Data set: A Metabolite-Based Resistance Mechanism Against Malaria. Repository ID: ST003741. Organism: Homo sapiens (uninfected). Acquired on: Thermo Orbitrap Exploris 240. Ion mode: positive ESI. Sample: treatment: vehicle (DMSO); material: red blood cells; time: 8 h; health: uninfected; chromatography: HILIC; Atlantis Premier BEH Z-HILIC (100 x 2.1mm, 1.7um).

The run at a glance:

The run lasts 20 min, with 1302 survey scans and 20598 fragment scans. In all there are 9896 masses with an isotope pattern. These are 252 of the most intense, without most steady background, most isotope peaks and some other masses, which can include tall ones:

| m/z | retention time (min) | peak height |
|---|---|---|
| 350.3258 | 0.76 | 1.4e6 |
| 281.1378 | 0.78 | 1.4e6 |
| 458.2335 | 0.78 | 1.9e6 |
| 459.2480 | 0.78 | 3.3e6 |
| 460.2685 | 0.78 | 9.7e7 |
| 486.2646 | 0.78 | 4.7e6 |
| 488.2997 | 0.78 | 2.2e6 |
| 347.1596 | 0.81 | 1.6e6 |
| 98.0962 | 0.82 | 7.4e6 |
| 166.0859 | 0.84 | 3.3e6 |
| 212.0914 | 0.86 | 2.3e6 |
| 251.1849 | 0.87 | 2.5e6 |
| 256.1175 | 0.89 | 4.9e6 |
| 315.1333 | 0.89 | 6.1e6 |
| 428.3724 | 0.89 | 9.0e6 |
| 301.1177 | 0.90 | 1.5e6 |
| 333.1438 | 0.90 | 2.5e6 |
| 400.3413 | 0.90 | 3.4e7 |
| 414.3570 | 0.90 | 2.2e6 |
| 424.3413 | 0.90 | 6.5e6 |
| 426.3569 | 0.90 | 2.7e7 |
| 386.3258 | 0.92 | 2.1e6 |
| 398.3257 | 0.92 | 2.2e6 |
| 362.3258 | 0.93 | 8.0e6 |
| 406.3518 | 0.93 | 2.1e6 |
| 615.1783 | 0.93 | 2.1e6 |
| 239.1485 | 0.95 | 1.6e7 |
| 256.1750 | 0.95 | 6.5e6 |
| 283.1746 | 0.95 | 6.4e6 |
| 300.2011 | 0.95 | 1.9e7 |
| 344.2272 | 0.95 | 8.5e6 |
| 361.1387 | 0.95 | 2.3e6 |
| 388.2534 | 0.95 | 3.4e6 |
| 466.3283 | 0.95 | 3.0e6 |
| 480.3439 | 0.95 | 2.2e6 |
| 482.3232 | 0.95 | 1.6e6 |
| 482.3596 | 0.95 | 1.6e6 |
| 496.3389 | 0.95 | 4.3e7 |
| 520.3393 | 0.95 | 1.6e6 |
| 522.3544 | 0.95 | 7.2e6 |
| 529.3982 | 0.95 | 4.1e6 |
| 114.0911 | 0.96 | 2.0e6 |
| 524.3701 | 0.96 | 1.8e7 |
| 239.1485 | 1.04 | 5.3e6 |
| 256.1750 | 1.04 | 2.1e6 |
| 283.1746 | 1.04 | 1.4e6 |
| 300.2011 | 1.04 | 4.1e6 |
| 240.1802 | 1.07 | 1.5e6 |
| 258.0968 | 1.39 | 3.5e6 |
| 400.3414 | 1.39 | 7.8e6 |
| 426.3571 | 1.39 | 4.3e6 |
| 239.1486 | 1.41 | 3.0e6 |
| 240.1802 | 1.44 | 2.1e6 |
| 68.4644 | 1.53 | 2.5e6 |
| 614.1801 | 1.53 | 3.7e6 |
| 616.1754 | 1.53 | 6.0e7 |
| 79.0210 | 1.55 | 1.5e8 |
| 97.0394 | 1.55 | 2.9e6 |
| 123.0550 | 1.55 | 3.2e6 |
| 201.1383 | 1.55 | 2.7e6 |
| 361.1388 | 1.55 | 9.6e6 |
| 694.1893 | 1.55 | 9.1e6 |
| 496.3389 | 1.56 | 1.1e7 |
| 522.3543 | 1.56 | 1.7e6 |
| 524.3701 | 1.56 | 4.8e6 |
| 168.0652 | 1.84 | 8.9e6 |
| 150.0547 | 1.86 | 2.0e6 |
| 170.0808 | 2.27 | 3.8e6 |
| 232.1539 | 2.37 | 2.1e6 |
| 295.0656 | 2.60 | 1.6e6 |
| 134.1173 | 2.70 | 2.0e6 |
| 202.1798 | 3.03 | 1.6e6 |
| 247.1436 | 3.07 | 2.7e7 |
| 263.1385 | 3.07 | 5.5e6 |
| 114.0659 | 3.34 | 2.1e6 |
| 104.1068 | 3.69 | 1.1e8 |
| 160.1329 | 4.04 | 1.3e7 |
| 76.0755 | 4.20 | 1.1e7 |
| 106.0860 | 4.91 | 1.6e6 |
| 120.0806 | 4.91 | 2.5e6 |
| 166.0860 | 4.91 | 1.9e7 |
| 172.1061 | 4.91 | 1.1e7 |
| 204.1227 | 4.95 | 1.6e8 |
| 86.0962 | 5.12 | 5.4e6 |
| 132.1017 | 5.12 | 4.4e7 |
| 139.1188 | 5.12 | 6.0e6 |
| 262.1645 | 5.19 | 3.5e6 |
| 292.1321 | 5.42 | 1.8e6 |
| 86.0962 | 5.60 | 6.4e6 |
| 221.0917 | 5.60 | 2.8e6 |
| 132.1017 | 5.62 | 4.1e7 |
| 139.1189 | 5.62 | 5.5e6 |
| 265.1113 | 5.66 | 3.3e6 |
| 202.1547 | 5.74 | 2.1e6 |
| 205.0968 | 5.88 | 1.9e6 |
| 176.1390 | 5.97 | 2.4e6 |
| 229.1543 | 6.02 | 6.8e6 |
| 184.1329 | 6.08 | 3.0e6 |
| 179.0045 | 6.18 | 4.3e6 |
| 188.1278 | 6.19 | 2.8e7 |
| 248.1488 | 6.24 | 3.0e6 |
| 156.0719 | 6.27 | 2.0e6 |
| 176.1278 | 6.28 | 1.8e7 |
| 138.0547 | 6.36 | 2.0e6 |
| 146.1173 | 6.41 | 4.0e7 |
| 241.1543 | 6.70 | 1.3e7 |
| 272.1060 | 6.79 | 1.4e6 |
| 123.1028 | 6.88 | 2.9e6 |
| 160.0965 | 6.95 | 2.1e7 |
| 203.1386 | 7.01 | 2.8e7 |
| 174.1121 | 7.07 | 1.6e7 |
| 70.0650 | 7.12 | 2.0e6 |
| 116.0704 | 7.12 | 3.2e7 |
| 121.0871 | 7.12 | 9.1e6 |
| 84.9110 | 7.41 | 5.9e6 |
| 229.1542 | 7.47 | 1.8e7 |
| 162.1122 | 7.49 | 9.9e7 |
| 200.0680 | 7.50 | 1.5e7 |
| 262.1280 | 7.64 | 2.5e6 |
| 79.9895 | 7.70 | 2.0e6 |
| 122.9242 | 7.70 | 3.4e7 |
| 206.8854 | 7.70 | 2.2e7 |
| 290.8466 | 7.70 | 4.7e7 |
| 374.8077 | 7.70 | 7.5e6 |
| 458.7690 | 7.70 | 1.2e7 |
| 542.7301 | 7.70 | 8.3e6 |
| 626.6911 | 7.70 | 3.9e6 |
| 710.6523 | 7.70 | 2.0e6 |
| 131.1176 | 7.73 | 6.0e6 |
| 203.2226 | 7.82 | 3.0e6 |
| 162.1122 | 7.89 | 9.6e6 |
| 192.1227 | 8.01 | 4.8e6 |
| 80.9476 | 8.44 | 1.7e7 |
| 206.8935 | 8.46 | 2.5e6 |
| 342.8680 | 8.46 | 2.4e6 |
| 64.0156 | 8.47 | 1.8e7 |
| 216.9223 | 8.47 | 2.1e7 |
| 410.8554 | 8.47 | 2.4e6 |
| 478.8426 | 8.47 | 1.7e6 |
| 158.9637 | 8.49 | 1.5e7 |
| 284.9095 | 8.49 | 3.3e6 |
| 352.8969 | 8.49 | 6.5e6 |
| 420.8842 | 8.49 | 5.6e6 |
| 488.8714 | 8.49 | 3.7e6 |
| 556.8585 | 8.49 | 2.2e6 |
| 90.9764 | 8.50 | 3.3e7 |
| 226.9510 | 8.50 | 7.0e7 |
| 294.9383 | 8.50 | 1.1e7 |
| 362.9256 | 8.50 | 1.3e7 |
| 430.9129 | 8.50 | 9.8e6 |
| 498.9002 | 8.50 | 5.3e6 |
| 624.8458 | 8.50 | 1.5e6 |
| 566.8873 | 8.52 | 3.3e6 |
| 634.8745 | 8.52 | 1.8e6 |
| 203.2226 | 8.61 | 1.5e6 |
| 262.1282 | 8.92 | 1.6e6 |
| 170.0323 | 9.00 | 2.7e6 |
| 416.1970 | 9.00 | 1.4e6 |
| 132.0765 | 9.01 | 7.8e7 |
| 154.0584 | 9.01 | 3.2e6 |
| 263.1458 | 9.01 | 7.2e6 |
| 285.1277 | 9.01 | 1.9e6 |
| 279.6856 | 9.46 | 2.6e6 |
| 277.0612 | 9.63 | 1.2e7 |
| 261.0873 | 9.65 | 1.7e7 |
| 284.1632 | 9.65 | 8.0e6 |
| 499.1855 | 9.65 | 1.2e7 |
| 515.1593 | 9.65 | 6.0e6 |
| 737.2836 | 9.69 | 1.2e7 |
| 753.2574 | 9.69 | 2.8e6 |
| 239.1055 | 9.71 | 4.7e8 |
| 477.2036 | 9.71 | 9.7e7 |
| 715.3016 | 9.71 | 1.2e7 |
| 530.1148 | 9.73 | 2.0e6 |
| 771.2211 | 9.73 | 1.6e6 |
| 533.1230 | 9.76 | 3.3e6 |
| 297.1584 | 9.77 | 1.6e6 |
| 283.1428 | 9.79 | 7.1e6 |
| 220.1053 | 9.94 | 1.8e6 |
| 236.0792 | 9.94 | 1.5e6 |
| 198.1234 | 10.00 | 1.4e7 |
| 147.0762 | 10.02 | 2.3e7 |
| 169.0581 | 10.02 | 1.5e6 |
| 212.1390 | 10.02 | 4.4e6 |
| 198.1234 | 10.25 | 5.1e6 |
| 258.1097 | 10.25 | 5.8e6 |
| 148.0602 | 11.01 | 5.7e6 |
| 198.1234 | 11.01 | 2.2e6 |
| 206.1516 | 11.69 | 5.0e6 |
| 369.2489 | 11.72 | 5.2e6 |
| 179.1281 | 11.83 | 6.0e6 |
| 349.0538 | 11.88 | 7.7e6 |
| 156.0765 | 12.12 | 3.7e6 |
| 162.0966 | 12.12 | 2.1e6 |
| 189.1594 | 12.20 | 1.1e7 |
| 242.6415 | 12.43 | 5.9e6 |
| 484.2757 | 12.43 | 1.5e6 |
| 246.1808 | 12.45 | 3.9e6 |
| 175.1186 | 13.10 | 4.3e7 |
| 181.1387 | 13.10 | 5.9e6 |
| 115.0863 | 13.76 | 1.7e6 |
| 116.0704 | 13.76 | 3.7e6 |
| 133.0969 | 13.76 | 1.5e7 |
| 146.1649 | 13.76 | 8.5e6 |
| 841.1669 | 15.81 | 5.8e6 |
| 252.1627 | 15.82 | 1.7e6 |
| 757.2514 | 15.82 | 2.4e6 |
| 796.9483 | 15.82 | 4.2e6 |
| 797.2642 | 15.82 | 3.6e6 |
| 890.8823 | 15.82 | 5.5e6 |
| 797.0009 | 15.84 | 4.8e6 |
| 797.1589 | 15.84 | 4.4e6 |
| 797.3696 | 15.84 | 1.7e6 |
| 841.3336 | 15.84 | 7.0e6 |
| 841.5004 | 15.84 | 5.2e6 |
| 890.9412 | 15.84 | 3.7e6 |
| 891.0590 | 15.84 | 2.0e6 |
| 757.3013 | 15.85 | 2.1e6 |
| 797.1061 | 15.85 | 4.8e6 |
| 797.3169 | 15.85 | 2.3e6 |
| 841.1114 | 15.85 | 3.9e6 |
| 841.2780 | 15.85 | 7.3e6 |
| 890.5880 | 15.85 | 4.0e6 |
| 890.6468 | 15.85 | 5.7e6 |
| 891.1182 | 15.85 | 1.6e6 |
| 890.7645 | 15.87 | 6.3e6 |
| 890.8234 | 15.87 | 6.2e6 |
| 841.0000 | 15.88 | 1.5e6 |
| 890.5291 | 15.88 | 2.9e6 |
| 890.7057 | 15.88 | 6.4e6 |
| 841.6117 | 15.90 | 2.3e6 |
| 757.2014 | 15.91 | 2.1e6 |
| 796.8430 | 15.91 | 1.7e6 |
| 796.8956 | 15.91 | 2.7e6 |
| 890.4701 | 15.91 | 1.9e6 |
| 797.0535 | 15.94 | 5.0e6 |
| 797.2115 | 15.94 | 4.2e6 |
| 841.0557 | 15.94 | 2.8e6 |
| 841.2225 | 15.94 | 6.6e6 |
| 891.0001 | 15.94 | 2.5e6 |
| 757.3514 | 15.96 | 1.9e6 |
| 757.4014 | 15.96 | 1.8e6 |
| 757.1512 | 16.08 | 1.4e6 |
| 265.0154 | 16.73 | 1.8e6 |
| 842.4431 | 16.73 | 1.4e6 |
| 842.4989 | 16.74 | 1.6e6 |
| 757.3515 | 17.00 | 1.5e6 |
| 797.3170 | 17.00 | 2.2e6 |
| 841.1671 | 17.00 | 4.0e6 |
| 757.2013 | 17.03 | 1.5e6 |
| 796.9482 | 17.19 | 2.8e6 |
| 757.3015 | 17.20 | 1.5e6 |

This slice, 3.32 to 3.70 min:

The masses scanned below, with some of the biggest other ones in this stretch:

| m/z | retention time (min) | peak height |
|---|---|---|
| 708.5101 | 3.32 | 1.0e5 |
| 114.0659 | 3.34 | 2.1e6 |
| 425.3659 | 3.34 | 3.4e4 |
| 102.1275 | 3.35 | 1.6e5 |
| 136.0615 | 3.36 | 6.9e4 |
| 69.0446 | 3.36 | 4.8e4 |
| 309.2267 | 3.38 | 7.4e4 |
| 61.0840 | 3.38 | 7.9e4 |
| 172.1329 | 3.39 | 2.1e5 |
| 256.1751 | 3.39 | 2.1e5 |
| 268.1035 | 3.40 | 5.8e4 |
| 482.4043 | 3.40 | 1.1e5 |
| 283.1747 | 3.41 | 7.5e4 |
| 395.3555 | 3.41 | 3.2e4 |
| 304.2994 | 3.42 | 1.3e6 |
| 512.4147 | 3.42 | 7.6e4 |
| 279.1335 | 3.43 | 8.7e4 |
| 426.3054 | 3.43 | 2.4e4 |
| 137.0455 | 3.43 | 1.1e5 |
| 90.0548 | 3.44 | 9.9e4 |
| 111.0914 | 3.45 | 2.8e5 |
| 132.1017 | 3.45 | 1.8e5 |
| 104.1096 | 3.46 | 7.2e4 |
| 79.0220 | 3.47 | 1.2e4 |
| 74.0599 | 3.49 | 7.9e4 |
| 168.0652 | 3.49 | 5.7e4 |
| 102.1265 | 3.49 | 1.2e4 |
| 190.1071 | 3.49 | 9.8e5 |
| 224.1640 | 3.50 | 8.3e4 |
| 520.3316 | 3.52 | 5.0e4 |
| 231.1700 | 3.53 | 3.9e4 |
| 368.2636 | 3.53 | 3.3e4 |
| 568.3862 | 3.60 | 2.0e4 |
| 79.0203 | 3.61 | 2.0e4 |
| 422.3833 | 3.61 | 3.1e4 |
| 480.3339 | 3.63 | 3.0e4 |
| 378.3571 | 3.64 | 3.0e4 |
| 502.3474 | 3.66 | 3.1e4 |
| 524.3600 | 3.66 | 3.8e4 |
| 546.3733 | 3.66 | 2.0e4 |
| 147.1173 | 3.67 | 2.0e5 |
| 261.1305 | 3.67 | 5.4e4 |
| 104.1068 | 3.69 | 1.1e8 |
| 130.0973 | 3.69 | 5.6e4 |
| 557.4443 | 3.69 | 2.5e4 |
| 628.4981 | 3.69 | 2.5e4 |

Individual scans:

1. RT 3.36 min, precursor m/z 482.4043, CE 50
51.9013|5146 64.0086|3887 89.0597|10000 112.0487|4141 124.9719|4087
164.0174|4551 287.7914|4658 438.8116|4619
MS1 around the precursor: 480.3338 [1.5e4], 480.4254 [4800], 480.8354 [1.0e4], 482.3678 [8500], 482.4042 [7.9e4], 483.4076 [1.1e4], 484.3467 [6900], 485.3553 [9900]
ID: Ion formula C25H56NO7+; adduct and structure open. This scan alone may not settle the call. Some main peaks are unassigned, so the spectrum may be mixed.

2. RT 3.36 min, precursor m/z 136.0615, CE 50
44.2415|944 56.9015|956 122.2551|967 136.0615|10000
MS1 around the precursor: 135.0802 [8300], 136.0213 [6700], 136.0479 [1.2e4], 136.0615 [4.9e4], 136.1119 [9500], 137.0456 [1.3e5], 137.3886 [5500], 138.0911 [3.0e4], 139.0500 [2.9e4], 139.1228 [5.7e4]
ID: Ion formula C5H6N5+; adduct and structure open. This scan alone may not settle the call.

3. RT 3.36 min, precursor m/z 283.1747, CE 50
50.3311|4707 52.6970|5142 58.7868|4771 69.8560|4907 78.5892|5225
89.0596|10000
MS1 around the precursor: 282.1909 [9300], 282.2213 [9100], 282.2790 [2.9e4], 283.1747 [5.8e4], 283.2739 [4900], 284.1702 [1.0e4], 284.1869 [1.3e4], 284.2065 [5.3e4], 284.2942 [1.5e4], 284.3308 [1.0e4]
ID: Ion formula C12H27O7+; adduct and structure open. This scan alone may not settle the call. Some main peaks are unassigned, so the spectrum may be mixed.

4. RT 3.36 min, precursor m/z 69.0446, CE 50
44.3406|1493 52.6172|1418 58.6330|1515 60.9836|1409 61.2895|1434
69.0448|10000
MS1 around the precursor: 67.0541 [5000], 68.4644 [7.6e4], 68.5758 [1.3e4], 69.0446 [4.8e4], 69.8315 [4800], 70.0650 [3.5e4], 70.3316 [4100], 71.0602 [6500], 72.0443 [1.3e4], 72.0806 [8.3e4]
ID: Ion formula C3H5N2+; adduct and structure open. May be an in-source fragment.

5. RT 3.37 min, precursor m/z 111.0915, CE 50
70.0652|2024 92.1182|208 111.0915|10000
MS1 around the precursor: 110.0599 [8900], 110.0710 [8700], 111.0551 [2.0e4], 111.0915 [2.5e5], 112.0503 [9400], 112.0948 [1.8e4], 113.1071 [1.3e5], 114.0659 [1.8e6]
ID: Ion formula C6H11N2+; adduct and structure open. This scan alone may not settle the call. Confidence 0.97.
Fragment ions:
  70.0652 C4H8N+ loss of C2H3N
  111.0915 C6H11N2+ (precursor)

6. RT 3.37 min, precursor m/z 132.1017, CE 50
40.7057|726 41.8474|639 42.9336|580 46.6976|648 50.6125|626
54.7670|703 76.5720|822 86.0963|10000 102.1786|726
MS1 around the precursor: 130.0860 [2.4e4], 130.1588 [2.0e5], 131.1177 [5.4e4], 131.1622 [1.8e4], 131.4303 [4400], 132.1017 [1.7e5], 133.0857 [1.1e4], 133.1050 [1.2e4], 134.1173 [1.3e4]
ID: Likely formula C6H13NO2 ([M+H]+, ion C6H14NO2+). Confidence 0.79. Class: Carboxylic acids and derivatives. This scan alone may not settle the call.
Fragment ions:
  86.0963 C5H12N+ loss of CH2O2

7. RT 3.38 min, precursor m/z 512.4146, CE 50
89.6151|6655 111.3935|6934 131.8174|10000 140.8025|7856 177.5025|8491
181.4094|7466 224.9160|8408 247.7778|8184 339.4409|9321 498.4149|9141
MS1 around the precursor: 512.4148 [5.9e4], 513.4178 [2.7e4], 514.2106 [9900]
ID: Ion formula C26H58NO8+; adduct and structure open. This scan alone may not settle the call. Some main peaks are unassigned, so the spectrum may be mixed.

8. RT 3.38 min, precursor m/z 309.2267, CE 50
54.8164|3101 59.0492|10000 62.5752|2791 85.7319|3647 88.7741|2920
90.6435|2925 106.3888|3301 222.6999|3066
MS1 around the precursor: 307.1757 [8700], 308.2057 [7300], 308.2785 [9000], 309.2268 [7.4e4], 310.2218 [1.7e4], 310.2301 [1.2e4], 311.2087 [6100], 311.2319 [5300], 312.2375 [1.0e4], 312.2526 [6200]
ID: Ion formula C15H33O6+; adduct and structure open. This scan alone may not settle the call. Some main peaks are unassigned, so the spectrum may be mixed.

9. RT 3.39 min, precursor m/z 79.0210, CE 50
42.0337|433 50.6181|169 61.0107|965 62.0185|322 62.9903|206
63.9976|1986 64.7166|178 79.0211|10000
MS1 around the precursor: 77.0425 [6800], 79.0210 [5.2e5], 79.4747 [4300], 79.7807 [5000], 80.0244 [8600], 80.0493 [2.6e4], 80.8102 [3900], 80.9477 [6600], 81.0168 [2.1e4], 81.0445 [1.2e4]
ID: [M+H]+ of C2H6OS, probably Dimethyl sulfoxide, C[S+](C)[O-]. Confidence 0.89.
Fragment ions:
  61.0107 C2H5S+ loss of H2O
  62.9903 CH3OS+ loss of CH4
  79.0211 C2H7OS+ (precursor)
Possible structures for C2H6OS [M+H]+ (probability):
  Dimethyl sulfoxide, C[S+](C)[O-], p=0.89
  not listed, p=0.11

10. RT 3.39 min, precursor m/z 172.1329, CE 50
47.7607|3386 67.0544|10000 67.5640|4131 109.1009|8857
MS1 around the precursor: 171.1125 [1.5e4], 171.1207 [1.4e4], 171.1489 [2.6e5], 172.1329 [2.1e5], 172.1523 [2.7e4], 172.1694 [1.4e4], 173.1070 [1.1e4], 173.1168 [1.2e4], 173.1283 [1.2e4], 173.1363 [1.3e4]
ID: Ion formula C9H18NO2+; adduct and structure open. Confidence 1.00.
Fragment ions:
  67.0544 C5H7+ loss of C4H11NO2
  109.1009 C8H13+ loss of CH5NO2

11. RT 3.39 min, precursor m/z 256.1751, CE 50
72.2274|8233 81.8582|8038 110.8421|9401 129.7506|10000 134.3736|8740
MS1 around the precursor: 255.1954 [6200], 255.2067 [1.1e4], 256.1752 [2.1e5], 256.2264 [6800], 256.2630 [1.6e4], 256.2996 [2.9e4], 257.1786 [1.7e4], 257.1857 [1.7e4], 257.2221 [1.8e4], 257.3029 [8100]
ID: Ion formula C10H26NO6+; adduct and structure open. This ion alone may not settle the call. Some main peaks are unassigned, so the spectrum may be mixed.

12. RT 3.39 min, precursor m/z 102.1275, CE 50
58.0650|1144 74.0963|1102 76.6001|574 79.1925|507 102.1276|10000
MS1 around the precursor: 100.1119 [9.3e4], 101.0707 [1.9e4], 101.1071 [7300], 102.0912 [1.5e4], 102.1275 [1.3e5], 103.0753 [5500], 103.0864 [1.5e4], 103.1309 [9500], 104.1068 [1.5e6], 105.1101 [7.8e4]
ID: Likely formula C6H15N ([M+H]+, ion C6H16N+). Confidence 0.90. Class: Organonitrogen compounds.
Fragment ions:
  58.0650 C3H8N+ loss of C3H8
  74.0963 C4H12N+ loss of C2H4
  102.1276 C6H16N+ (precursor)
Possible structures for C6H15N [M+H]+ (probability):
  Triethylamine, CCN(CC)CC, p=0.45
  not listed, p=0.55

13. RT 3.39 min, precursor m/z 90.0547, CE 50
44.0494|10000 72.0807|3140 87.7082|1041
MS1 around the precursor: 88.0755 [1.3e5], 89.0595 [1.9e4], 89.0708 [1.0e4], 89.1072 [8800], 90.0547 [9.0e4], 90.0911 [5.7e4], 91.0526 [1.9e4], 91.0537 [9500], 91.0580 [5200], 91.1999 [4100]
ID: [M+H]+ of C3H7NO2; best candidate, uncertain: Alanine, CC(N)C(=O)O. Confidence 0.51. Class: Carboxylic acids and derivatives.
Fragment ions:
  44.0494 C2H6N+ loss of CH2O2
Possible structures for C3H7NO2 [M+H]+ (probability):
  Alanine, CC(N)C(=O)O, p=0.51
  Sarcosine, CNCC(=O)O, p=0.13
  not listed, p=0.36

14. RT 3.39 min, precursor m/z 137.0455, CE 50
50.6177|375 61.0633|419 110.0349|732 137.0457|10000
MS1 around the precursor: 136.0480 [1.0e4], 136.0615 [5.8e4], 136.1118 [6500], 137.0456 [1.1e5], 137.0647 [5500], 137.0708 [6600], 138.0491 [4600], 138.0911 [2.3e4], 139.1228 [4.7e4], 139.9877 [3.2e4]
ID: Ion formula C5H5N4O+; adduct and structure open. This scan alone may not settle the call.

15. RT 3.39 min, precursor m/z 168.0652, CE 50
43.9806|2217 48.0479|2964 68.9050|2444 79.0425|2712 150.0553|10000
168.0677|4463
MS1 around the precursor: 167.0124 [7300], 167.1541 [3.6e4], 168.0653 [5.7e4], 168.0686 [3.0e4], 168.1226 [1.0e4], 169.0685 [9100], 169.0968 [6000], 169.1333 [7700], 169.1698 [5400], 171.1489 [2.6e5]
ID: Likely formula C8H9NO3 ([M+H]+, ion C8H10NO3+). Confidence 0.79.
Fragment ions:
  79.0425 C5H5N+•
  150.0553 C8H8NO2+ loss of H2O
Possible structures for C8H9NO3 [M+H]+ (probability):
  5-ethyl-4-oxo-1H-pyridine-3-carboxylic acid, CCc1c[nH]cc(C(=O)O)c1=O, p=0.10
  Pyridoxal, Cc1ncc(CO)c(C=O)c1O, p=0.03
  not listed, p=0.87

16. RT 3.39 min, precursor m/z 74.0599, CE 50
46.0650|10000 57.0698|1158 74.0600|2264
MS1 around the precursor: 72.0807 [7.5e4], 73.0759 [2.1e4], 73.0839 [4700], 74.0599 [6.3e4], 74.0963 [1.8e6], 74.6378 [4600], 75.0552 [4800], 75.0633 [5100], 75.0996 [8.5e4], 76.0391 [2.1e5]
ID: Likely formula C3H7NO ([M+H]+, ion C3H8NO+). Confidence 0.98. The spectrum may be mixed.
Fragment ions:
  46.0650 C2H8N+ loss of CO
  74.0600 C3H8NO+ (precursor)
Possible structures for C3H7NO [M+H]+ (probability):
  Dimethylformamide, CN(C)C=O, p=0.49
  N-Methylacetamide, CNC(C)=O, p=0.11
  not listed, p=0.40

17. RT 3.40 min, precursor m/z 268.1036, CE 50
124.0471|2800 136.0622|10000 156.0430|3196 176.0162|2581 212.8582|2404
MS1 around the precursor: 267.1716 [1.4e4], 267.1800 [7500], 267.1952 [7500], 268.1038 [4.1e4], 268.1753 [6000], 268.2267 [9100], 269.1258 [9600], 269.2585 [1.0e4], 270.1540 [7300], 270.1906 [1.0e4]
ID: Tentative composition C10H14N5O4+. Confidence 0.71.
Fragment ions:
  136.0622 C5H6N5+ loss of C5H8O4
Possible structures for C10H13N5O4 [M+H]+ (probability):
  2-(hydroxymethyl)-5-(2-imino-1H-purin-9-yl)oxolane-3,4-diol, N=c1nc2c(c[nH]1)ncn2C1OC(CO)C(O)C1O, p=0.25
  not listed, p=0.75

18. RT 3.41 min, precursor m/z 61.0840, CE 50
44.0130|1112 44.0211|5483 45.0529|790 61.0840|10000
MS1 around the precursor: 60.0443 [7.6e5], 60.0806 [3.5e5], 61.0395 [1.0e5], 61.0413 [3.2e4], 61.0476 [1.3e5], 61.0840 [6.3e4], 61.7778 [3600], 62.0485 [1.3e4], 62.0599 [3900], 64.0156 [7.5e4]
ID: Tentative composition C3H10N+. The selected precursor is its M+1 isotope peak. The spectrum may be mixed.

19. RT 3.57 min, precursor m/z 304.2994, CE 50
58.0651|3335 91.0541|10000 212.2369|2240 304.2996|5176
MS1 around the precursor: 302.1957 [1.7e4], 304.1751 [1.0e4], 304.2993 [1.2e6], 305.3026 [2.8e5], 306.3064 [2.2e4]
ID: Ion formula C21H38N+; adduct and structure open. Confidence 1.00. Class: Benzene and substituted derivatives.
Fragment ions:
  58.0651 C3H8N+
  91.0541 C7H7+
  212.2369 C14H30N+ loss of C7H8
  304.2996 C21H38N+ (precursor)

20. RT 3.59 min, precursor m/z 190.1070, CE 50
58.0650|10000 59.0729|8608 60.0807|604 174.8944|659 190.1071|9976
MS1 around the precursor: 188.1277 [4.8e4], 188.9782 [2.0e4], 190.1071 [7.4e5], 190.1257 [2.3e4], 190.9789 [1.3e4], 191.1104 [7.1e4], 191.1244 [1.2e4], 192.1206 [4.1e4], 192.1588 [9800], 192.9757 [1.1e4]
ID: Ion formula C8H16NO4+; adduct and structure open. Confidence 1.00. Class: Carboxylic acids and derivatives.
Fragment ions:
  58.0650 C3H8N+ loss of C5H8O4
  60.0807 C3H10N+ loss of C5H6O4
  190.1071 C8H16NO4+ (precursor)

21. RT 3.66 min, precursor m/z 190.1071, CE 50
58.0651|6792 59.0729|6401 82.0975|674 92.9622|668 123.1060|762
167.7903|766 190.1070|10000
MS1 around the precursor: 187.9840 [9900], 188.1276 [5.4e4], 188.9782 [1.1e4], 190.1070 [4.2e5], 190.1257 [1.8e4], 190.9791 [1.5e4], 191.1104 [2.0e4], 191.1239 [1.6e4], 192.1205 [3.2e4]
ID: Ion formula C8H16NO4+; adduct and structure open. Confidence 0.92.
Fragment ions:
  58.0651 C3H8N+ loss of C5H8O4
  190.1070 C8H16NO4+ (precursor)

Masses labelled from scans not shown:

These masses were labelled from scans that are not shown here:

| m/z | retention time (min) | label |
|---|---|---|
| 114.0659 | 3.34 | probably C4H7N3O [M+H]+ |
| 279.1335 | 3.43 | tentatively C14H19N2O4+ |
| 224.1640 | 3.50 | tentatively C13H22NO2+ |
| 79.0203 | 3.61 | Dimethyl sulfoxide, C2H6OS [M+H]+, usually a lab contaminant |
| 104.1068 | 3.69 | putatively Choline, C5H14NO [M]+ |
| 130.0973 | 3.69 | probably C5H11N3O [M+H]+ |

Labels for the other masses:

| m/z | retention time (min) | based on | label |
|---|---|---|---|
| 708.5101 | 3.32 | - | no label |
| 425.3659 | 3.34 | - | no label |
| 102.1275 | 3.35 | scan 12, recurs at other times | probably C6H15N [M+H]+ (perhaps background, or a peak's tail) |
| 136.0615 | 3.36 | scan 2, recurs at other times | probably C5H6N5+ (perhaps background, or a peak's tail) |
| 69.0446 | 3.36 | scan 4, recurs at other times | probably C3H5N2+ (perhaps background, or a peak's tail) |
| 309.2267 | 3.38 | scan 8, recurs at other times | probably C15H33O6+ (the spectrum may be mixed) (perhaps background, or a peak's tail) |
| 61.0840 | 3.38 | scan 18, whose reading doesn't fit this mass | no label |
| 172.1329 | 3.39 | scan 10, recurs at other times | C9H18NO2+ (perhaps background, or a peak's tail) |
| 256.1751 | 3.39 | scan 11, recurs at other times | probably C10H26NO6+ (the spectrum may be mixed) (perhaps background, or a peak's tail) |
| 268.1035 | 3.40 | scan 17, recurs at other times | tentatively C10H14N5O4+ (perhaps background, or a peak's tail) |
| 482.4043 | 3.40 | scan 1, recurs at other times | probably C25H56NO7+ (the spectrum may be mixed) (perhaps background, or a peak's tail) |
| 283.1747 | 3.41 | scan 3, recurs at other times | probably C12H27O7+ (the spectrum may be mixed) (perhaps background, or a peak's tail) |
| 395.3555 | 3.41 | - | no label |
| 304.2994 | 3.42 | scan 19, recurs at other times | C21H38N+ (perhaps background, or a peak's tail) |
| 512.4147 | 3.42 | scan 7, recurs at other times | probably C26H58NO8+ (the spectrum may be mixed) (perhaps background, or a peak's tail) |
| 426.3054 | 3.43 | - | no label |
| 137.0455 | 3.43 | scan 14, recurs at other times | probably C5H5N4O+ (perhaps background, or a peak's tail) |
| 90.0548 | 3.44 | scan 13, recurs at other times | tentatively Alanine, C3H7NO2 [M+H]+ (perhaps background, or a peak's tail) |
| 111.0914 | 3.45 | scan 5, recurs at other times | probably C6H11N2+ (perhaps background, or a peak's tail) |
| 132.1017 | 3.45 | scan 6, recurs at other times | probably C6H13NO2 [M+H]+ (perhaps background, or a peak's tail) |
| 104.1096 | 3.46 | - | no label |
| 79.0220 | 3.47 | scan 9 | likely Dimethyl sulfoxide, C2H6OS [M+H]+, usually a lab contaminant |
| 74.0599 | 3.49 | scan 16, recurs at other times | probably C3H7NO [M+H]+ (the spectrum may be mixed) (perhaps background, or a peak's tail) |
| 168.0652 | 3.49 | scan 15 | probably C8H9NO3 [M+H]+ |
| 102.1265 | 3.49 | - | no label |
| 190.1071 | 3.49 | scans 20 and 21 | C8H16NO4+ |
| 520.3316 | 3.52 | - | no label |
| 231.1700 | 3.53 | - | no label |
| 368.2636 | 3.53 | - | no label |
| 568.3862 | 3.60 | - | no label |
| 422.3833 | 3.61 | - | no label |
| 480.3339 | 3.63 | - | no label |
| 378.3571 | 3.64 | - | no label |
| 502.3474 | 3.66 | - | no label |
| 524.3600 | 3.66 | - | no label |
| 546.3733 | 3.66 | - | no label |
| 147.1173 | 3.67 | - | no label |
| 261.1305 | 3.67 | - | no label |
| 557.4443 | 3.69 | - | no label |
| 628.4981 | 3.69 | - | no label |